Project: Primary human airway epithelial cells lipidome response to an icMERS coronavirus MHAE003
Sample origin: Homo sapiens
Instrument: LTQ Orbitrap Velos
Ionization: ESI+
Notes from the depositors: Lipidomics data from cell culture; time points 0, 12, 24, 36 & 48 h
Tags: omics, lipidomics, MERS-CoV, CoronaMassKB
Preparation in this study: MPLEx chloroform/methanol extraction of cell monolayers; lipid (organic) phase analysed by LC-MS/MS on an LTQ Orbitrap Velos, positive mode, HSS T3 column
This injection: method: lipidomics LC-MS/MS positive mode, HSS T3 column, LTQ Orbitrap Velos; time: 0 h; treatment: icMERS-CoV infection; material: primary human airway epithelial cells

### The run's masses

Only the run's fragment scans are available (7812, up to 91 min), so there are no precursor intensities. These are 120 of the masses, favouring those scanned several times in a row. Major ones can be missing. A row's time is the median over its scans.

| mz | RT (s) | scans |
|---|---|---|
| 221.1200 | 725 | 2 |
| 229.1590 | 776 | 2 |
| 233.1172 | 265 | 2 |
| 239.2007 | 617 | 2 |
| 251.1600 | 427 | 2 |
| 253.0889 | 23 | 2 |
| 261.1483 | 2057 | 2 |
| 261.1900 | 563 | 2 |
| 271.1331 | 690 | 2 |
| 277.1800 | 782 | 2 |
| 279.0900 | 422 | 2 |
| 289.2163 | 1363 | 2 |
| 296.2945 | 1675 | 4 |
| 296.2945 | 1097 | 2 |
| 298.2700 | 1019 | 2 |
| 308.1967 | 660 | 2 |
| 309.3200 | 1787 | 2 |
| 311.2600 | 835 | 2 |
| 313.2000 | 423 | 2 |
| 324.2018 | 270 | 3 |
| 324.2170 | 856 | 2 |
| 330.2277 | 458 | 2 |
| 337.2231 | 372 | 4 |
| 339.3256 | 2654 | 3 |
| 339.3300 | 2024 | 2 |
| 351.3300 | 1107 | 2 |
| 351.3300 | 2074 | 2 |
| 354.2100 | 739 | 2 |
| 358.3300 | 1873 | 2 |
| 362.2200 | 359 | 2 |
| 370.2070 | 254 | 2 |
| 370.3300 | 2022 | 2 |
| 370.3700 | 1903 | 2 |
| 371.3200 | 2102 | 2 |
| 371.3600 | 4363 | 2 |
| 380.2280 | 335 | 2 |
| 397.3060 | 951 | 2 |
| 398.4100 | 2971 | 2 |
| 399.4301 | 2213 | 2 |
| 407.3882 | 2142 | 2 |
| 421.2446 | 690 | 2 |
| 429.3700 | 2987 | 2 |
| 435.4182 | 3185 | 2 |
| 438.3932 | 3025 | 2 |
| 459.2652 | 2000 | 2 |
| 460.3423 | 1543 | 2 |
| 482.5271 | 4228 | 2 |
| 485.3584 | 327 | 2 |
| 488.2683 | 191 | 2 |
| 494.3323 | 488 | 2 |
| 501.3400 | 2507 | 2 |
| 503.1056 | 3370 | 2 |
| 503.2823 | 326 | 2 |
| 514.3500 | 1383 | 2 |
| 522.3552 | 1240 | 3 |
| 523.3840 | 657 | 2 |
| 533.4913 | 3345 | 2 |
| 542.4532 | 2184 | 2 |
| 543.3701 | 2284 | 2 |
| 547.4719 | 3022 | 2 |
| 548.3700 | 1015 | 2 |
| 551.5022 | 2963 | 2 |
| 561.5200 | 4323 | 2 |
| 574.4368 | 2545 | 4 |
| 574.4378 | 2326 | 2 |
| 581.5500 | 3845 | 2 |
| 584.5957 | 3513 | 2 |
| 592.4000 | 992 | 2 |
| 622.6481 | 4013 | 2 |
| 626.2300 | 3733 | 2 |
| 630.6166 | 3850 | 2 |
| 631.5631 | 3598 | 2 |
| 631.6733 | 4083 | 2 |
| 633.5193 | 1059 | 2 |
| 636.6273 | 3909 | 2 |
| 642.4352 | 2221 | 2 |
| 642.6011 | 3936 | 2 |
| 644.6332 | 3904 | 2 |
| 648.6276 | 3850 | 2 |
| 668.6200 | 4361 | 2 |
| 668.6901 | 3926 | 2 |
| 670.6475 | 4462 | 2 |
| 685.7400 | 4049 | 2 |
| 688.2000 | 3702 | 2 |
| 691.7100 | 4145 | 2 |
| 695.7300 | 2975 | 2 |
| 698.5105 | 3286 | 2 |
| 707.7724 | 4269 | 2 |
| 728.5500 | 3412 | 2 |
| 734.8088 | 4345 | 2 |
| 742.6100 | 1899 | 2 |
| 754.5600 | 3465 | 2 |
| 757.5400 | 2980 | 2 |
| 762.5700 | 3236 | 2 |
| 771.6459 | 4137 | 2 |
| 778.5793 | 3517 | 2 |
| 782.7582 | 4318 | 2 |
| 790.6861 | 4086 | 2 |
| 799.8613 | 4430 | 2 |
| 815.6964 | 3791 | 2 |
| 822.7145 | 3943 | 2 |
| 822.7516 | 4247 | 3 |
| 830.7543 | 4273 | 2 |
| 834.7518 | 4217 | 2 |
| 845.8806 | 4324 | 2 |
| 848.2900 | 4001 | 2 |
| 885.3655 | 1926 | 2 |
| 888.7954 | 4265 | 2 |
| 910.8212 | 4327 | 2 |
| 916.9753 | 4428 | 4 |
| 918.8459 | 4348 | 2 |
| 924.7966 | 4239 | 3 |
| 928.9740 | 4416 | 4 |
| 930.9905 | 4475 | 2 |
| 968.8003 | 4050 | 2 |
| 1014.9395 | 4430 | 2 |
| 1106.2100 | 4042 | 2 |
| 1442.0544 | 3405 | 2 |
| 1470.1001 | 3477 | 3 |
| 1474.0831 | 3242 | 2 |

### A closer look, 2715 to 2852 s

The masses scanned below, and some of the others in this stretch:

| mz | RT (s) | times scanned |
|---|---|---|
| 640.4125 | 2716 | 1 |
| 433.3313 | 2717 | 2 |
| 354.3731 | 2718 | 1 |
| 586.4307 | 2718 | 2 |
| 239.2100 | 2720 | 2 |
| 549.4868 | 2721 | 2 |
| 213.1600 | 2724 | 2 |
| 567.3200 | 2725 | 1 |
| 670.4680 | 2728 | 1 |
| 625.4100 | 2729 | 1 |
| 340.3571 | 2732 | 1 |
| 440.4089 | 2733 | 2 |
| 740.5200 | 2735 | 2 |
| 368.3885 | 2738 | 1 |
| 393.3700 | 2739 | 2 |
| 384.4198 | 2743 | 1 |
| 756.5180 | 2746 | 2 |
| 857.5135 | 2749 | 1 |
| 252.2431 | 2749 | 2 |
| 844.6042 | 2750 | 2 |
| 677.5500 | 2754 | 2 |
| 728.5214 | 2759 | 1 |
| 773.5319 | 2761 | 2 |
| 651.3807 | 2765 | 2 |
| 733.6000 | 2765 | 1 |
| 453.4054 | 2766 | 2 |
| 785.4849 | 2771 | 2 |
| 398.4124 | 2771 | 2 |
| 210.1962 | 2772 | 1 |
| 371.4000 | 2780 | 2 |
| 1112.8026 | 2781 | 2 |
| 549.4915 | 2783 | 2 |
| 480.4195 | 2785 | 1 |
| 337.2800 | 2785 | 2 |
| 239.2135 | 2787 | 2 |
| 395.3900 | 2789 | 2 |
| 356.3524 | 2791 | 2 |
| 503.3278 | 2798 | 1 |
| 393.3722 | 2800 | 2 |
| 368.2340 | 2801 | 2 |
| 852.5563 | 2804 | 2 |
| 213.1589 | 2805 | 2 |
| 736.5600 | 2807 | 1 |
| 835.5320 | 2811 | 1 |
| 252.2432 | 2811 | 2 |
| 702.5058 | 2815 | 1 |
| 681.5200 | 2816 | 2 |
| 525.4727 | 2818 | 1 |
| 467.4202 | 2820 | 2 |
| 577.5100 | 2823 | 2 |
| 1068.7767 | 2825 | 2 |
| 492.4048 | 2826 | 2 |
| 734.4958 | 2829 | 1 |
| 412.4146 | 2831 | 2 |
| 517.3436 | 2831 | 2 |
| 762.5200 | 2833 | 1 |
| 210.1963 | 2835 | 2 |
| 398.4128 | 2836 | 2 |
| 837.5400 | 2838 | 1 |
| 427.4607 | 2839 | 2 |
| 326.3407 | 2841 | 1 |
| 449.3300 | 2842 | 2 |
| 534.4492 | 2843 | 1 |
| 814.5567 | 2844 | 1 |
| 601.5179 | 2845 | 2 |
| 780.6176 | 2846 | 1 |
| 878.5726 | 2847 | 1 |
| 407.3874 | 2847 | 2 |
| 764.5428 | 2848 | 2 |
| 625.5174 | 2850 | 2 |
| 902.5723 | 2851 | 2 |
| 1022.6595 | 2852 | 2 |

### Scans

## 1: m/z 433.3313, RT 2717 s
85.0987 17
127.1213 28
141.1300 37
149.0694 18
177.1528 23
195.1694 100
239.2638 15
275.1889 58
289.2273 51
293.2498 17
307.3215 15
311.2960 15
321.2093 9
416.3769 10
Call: Ion formula probably C27H45O4+. This scan alone may not settle the call. Some main peaks are unassigned, so the spectrum may be mixed.

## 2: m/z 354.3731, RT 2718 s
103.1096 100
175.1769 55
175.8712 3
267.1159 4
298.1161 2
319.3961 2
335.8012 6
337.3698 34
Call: Ion formula probably C23H48NO+. This scan alone may not settle the call. Some main peaks are unassigned, so the spectrum may be mixed.

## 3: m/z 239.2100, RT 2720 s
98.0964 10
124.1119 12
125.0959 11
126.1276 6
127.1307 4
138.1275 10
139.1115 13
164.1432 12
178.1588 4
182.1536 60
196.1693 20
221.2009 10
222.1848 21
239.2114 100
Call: The ion is C14H27N2O+.
Assigned peaks:
98.0964 C6H12N+
124.1119 C8H14N+
125.0959 C8H13O+
126.1276 C8H16N+
138.1275 C9H16N+
139.1115 C9H15O+
164.1432 C11H18N+
178.1588 C12H20N+
182.1536 C11H20NO+
196.1693 C12H22NO+
221.2009 C14H25N2+
222.1848 C14H24NO+
239.2114 C14H27N2O+ precursor

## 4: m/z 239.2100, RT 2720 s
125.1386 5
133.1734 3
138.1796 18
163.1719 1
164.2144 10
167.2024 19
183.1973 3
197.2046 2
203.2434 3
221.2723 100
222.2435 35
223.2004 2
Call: The ion is C14H27N2O+. This scan alone may not settle the call. Some main peaks are unassigned, so the spectrum may be mixed.

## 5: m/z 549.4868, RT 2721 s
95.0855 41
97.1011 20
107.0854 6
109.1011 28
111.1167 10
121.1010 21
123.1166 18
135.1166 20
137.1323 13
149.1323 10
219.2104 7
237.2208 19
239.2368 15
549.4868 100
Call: Likely formula C35H66O5 ([M+H-H2O]+, ion C35H65O4+). Class: Glycerolipids.
Assigned peaks:
95.0855 C7H11+
97.1011 C7H13+
107.0854 C8H11+
109.1011 C8H13+
111.1167 C8H15+
121.1010 C9H13+
123.1166 C9H15+
135.1166 C10H15+
137.1323 C10H17+
149.1323 C11H17+
219.2104 C16H27+
237.2208 C16H29O+
239.2368 C16H31O+
549.4868 C35H65O4+ precursor

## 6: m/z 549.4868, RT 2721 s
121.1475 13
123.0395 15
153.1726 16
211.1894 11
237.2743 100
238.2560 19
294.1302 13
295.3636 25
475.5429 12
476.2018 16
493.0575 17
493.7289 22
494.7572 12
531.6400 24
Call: The ion is C35H65O4+. This scan alone may not settle the call.

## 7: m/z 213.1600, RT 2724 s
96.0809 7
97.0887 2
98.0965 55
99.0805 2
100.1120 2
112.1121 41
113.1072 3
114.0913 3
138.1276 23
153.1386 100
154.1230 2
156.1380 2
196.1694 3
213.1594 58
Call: Likely formula C11H20N2O2 ([M+H]+, ion C11H21N2O2+).
Assigned peaks:
96.0809 C6H10N+
98.0965 C6H12N+
112.1121 C7H14N+
138.1276 C9H16N+
153.1386 C9H17N2+
213.1594 C11H21N2O2+ precursor

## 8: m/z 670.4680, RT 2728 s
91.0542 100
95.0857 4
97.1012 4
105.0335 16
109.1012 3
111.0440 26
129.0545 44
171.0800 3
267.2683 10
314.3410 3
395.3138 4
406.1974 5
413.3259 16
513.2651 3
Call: Small ions: 91.0542 C7H7+. Tentative formulas, best first: C40H64NO7+, score 0.32.

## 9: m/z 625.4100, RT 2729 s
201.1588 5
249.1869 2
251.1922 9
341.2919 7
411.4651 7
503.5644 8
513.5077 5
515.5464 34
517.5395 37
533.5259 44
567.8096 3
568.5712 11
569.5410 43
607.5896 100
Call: Ion formula probably C38H57O7+. This ion alone may not settle the call. Some main peaks are unassigned, so the spectrum may be mixed.

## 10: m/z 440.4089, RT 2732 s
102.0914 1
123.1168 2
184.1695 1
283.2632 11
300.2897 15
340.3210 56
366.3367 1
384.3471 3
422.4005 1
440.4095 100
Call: Likely formula C27H53NO3 ([M+H]+, ion C27H54NO3+).
Chance of each structure for C27H53NO3 [M+H]+:
CCCCCCCCCCCCCCCC(=O)OCCN1C(C)(C)CC(O)CC1(C)C (in silico) 20%
other 80%
Assigned peaks:
283.2632 C18H35O2+
300.2897 C18H38NO2+
340.3210 C21H42NO2+
384.3471 C23H46NO3+
440.4095 C27H54NO3+ precursor

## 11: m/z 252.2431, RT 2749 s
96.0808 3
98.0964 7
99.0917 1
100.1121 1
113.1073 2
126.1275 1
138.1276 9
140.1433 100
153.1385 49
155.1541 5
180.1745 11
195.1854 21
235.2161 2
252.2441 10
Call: Likely formula C15H29N3 ([M+H]+, ion C15H30N3+).
Assigned peaks:
98.0964 C6H12N+
138.1276 C9H16N+
140.1433 C9H18N+
153.1385 C9H17N2+
155.1541 C9H19N2+
180.1745 C12H22N+
195.1854 C12H23N2+
252.2441 C15H30N3+ precursor

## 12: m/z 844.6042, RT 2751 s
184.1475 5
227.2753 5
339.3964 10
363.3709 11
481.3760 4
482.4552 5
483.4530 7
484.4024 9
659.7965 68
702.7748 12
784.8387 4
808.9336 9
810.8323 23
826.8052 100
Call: Ion formula probably C46H87NO10P+. This scan alone may not settle the call. Some main peaks are unassigned, so the spectrum may be mixed.

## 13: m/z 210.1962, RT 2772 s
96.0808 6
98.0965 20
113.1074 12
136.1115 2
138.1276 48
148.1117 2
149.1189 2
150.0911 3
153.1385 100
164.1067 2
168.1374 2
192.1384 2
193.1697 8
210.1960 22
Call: Likely formula C12H23N3 ([M+H]+, ion C12H24N3+).
Assigned peaks:
96.0808 C6H10N+
98.0965 C6H12N+
113.1074 C6H13N2+
138.1276 C9H16N+
153.1385 C9H17N2+
193.1697 C12H21N2+
210.1960 C12H24N3+ precursor

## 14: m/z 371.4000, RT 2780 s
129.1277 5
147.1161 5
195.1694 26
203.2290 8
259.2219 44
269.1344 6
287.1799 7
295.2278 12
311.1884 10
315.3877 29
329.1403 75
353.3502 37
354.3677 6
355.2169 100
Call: Small ions: 147.1161 C11H15+, 129.1277 C8H17O+.

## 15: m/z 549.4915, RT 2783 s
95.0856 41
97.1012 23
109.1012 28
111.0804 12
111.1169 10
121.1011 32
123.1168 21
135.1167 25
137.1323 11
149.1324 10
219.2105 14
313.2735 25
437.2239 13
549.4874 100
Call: Likely formula C35H66O5 ([M+H-H2O]+, ion C35H65O4+). Class: Glycerolipids.
Assigned peaks:
95.0856 C7H11+
97.1012 C7H13+
109.1012 C8H13+
111.0804 C7H11O+
111.1169 C8H15+
121.1011 C9H13+
123.1168 C9H15+
135.1167 C10H15+
137.1323 C10H17+
149.1324 C11H17+
219.2105 C16H27+
313.2735 C19H37O3+
549.4874 C35H65O4+ precursor

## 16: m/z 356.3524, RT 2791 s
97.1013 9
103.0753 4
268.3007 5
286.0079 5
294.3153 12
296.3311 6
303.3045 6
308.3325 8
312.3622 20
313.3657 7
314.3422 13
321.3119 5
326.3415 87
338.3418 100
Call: Likely formula C22H45NO2 ([M+H]+, ion C22H46NO2+).
Chance of each structure for C22H45NO2 [M+H]+:
n-oleyldiethanolamine, CCCCCCCCC=CCCCCCCCCN(CCO)CCO 12%
other 88%
Assigned peaks:
97.1013 C7H13+
103.0753 C5H11O2+
268.3007 C18H38N+
294.3153 C20H40N+
296.3311 C20H42N+
303.3045 C22H39+
308.3325 C21H42N+
312.3622 C21H46N+
314.3422 C20H44NO+
326.3415 C21H44NO+
338.3418 C22H44NO+

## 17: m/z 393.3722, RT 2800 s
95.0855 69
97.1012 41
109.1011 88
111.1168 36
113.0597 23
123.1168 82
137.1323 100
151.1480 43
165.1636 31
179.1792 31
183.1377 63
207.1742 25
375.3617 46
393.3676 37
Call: Ion formula probably C26H49O2+.
Assigned peaks:
95.0855 C7H11+
97.1012 C7H13+
109.1011 C8H13+
111.1168 C8H15+
113.0597 C6H9O2+
123.1168 C9H15+
137.1323 C10H17+
151.1480 C11H19+
165.1636 C12H21+
179.1792 C13H23+
183.1377 C11H19O2+
207.1742 C14H23O+
375.3617 C26H47O+

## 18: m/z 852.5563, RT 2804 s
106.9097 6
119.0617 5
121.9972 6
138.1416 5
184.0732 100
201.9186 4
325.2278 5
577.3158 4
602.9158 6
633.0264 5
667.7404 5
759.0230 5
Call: Lipid: PC 42:11 (C50H78NO8P, [M+H]+).
Assigned peaks:
184.0732 C5H15NO4P+

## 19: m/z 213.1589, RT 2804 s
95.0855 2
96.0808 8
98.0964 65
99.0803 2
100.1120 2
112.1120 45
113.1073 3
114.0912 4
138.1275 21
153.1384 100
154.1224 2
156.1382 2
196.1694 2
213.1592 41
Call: Likely formula C11H20N2O2 ([M+H]+, ion C11H21N2O2+).
Assigned peaks:
96.0808 C6H10N+
98.0964 C6H12N+
112.1120 C7H14N+
114.0912 C6H12NO+
138.1275 C9H16N+
153.1384 C9H17N2+
213.1592 C11H21N2O2+ precursor

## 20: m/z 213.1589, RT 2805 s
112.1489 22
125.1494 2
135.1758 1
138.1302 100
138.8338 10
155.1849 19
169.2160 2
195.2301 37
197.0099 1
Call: Ion formula probably C11H21N2O2+. Some main peaks are unassigned, so the spectrum may be mixed.

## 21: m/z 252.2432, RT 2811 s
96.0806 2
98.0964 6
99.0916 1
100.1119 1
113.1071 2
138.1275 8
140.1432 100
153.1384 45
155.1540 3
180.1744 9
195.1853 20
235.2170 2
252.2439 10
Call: Likely formula C15H29N3 ([M+H]+, ion C15H30N3+).
Assigned peaks:
98.0964 C6H12N+
138.1275 C9H16N+
140.1432 C9H18N+
153.1384 C9H17N2+
180.1744 C12H22N+
195.1853 C12H23N2+
252.2439 C15H30N3+ precursor

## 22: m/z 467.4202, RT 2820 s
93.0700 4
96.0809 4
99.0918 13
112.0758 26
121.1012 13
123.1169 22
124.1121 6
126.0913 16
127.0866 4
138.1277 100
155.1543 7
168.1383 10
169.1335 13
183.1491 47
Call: The ion is C28H55N2O3+. Class: Fatty Acyls.
Assigned peaks:
93.0700 C7H9+
96.0809 C6H10N+
99.0918 C5H11N2+
112.0758 C6H10NO+
121.1012 C9H13+
123.1169 C9H15+
124.1121 C8H14N+
126.0913 C7H12NO+
138.1277 C9H16N+
155.1543 C9H19N2+
168.1383 C10H18NO+
169.1335 C9H17N2O+
183.1491 C10H19N2O+

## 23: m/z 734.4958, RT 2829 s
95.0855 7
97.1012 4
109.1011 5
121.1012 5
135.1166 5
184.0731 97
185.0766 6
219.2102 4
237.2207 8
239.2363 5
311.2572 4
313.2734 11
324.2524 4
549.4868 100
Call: phosphatidylserine; PS 32:1; C38H72NO10P; [M+H]+.
Assigned peaks:
95.0855 C7H11+
97.1012 C7H13+
109.1011 C8H13+
121.1012 C9H13+
135.1166 C10H15+
219.2102 C16H27+
237.2207 C16H29O+
239.2363 C16H31O+
311.2572 C19H35O3+
313.2734 C19H37O3+
324.2524 C19H34NO3+
549.4868 C35H65O4+

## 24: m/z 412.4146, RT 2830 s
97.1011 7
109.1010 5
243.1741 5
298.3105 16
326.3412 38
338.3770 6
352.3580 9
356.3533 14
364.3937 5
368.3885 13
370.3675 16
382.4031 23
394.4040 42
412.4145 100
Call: Likely formula C26H53NO2 ([M+H]+, ion C26H54NO2+).
Assigned peaks:
97.1011 C7H13+
109.1010 C8H13+
298.3105 C19H40NO+
326.3412 C21H44NO+
338.3770 C23H48N+
352.3580 C23H46NO+
356.3533 C22H46NO2+
364.3937 C25H50N+
368.3885 C24H50NO+
370.3675 C23H48NO2+
382.4031 C25H52NO+
394.4040 C26H52NO+
412.4145 C26H54NO2+ precursor

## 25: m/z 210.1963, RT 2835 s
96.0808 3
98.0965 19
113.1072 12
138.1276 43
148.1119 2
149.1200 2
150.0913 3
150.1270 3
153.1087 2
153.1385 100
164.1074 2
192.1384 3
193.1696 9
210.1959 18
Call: Likely formula C12H23N3 ([M+H]+, ion C12H24N3+).
Assigned peaks:
98.0965 C6H12N+
113.1072 C6H13N2+
138.1276 C9H16N+
153.1385 C9H17N2+
193.1696 C12H21N2+
210.1959 C12H24N3+ precursor

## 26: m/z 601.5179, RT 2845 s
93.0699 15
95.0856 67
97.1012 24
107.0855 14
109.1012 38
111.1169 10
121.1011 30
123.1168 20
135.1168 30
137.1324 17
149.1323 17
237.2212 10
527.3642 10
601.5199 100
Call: Likely formula C39H70O5 ([M+H-H2O]+, ion C39H69O4+). Class: Glycerolipids.
Assigned peaks:
93.0699 C7H9+
95.0856 C7H11+
97.1012 C7H13+
107.0855 C8H11+
109.1012 C8H13+
111.1169 C8H15+
121.1011 C9H13+
123.1168 C9H15+
135.1168 C10H15+
137.1324 C10H17+
149.1323 C11H17+
237.2212 C16H29O+
601.5199 C39H69O4+ precursor

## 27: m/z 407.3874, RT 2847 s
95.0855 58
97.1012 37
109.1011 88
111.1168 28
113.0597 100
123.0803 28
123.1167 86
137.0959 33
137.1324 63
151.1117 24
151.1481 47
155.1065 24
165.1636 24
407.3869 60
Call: The ion is C27H51O2+.
Assigned peaks:
95.0855 C7H11+
97.1012 C7H13+
109.1011 C8H13+
111.1168 C8H15+
113.0597 C6H9O2+
123.0803 C8H11O+
123.1167 C9H15+
137.0959 C9H13O+
137.1324 C10H17+
151.1117 C10H15O+
151.1481 C11H19+
155.1065 C9H15O2+
165.1636 C12H21+
407.3869 C27H51O2+ precursor

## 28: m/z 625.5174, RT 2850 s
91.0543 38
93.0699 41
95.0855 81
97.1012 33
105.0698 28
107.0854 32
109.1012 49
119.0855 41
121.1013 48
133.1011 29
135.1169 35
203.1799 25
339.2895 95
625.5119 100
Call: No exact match. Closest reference: DG 36:6 ([M+H-H2O]+ 595.4721), shifted by +30.0470 (+C2H6). That gives C41H69O4+. The scaffold is a hypothesis.
Assigned peaks:
91.0543 C7H7+
93.0699 C7H9+
95.0855 C7H11+
97.1012 C7H13+
105.0698 C8H9+
107.0854 C8H11+
109.1012 C8H13+
119.0855 C9H11+
121.1013 C9H13+
133.1011 C10H13+
135.1169 C10H15+
203.1799 C15H23+
625.5119 C41H69O4+ precursor

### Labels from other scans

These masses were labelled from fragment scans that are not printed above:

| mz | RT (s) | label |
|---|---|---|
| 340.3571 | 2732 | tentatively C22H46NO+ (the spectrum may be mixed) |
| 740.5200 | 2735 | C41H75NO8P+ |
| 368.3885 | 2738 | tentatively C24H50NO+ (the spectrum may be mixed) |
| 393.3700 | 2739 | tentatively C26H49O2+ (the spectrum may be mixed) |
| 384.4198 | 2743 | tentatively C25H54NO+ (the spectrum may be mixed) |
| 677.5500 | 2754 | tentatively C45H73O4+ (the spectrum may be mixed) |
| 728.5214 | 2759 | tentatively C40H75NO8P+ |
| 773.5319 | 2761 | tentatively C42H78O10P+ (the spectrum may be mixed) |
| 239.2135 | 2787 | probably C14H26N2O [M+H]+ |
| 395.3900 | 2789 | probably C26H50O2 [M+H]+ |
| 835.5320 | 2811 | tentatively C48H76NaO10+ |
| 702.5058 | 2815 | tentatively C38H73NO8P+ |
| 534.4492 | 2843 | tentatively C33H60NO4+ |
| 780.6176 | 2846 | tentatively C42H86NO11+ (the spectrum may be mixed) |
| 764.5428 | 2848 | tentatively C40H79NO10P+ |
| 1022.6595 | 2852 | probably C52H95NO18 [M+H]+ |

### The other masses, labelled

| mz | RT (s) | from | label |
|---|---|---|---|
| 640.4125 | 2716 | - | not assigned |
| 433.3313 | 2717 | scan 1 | tentatively C27H45O4+ (the spectrum may be mixed) |
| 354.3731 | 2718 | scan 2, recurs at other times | tentatively C23H48NO+ (the spectrum may be mixed) (perhaps background, or a peak's tail) |
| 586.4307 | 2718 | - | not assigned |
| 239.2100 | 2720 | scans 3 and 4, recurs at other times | C14H27N2O+ (perhaps background, or a peak's tail) |
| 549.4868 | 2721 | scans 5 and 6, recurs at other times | probably C35H66O5 [M+H-H2O]+ (perhaps background, or a peak's tail) |
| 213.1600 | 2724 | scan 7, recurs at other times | probably C11H20N2O2 [M+H]+ (perhaps background, or a peak's tail) |
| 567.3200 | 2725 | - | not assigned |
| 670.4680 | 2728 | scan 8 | not assigned |
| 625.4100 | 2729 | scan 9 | tentatively C38H57O7+ (the spectrum may be mixed) |
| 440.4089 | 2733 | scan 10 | probably C27H53NO3 [M+H]+ |
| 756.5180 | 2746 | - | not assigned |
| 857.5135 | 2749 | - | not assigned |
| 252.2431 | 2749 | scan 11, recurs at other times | probably C15H29N3 [M+H]+ (perhaps background, or a peak's tail) |
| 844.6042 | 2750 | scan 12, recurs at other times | tentatively C46H87NO10P+ (the spectrum may be mixed) (perhaps background, or a peak's tail) |
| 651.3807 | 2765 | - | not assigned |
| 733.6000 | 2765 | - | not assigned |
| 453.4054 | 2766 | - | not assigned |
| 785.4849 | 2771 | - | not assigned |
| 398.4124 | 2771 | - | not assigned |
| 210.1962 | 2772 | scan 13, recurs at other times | probably C12H23N3 [M+H]+ (perhaps background, or a peak's tail) |
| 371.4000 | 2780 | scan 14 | not assigned |
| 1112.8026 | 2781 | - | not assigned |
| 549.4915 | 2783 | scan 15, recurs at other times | probably C35H66O5 [M+H-H2O]+ (perhaps background, or a peak's tail) |
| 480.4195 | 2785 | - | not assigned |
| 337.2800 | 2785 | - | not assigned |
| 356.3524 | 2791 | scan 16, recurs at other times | probably C22H45NO2 [M+H]+ (perhaps background, or a peak's tail) |
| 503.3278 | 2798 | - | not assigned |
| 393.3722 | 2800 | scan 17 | tentatively C26H49O2+ |
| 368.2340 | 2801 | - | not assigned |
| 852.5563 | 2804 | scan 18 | PC 42:11, C50H78NO8P [M+H]+ |
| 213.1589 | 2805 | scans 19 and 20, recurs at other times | probably C11H20N2O2 [M+H]+ (perhaps background, or a peak's tail) |
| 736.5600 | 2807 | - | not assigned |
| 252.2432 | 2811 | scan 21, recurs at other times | probably C15H29N3 [M+H]+ (perhaps background, or a peak's tail) |
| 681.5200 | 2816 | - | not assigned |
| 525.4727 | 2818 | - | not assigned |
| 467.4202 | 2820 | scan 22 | C28H55N2O3+ |
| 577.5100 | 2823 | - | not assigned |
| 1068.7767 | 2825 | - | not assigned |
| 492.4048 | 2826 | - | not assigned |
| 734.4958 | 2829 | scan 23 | PS 32:1, C38H72NO10P [M+H]+ |
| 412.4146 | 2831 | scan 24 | probably C26H53NO2 [M+H]+ |
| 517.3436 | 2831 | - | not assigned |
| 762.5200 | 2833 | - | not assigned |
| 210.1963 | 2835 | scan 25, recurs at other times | probably C12H23N3 [M+H]+ (perhaps background, or a peak's tail) |
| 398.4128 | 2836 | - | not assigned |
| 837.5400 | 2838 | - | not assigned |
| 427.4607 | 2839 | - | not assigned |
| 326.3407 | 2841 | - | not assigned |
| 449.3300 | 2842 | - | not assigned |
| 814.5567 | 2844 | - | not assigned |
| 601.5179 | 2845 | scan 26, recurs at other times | probably C39H70O5 [M+H-H2O]+ (perhaps background, or a peak's tail) |
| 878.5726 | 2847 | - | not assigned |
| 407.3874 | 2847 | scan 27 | C27H51O2+ |
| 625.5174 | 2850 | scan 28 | C41H69O4+ |
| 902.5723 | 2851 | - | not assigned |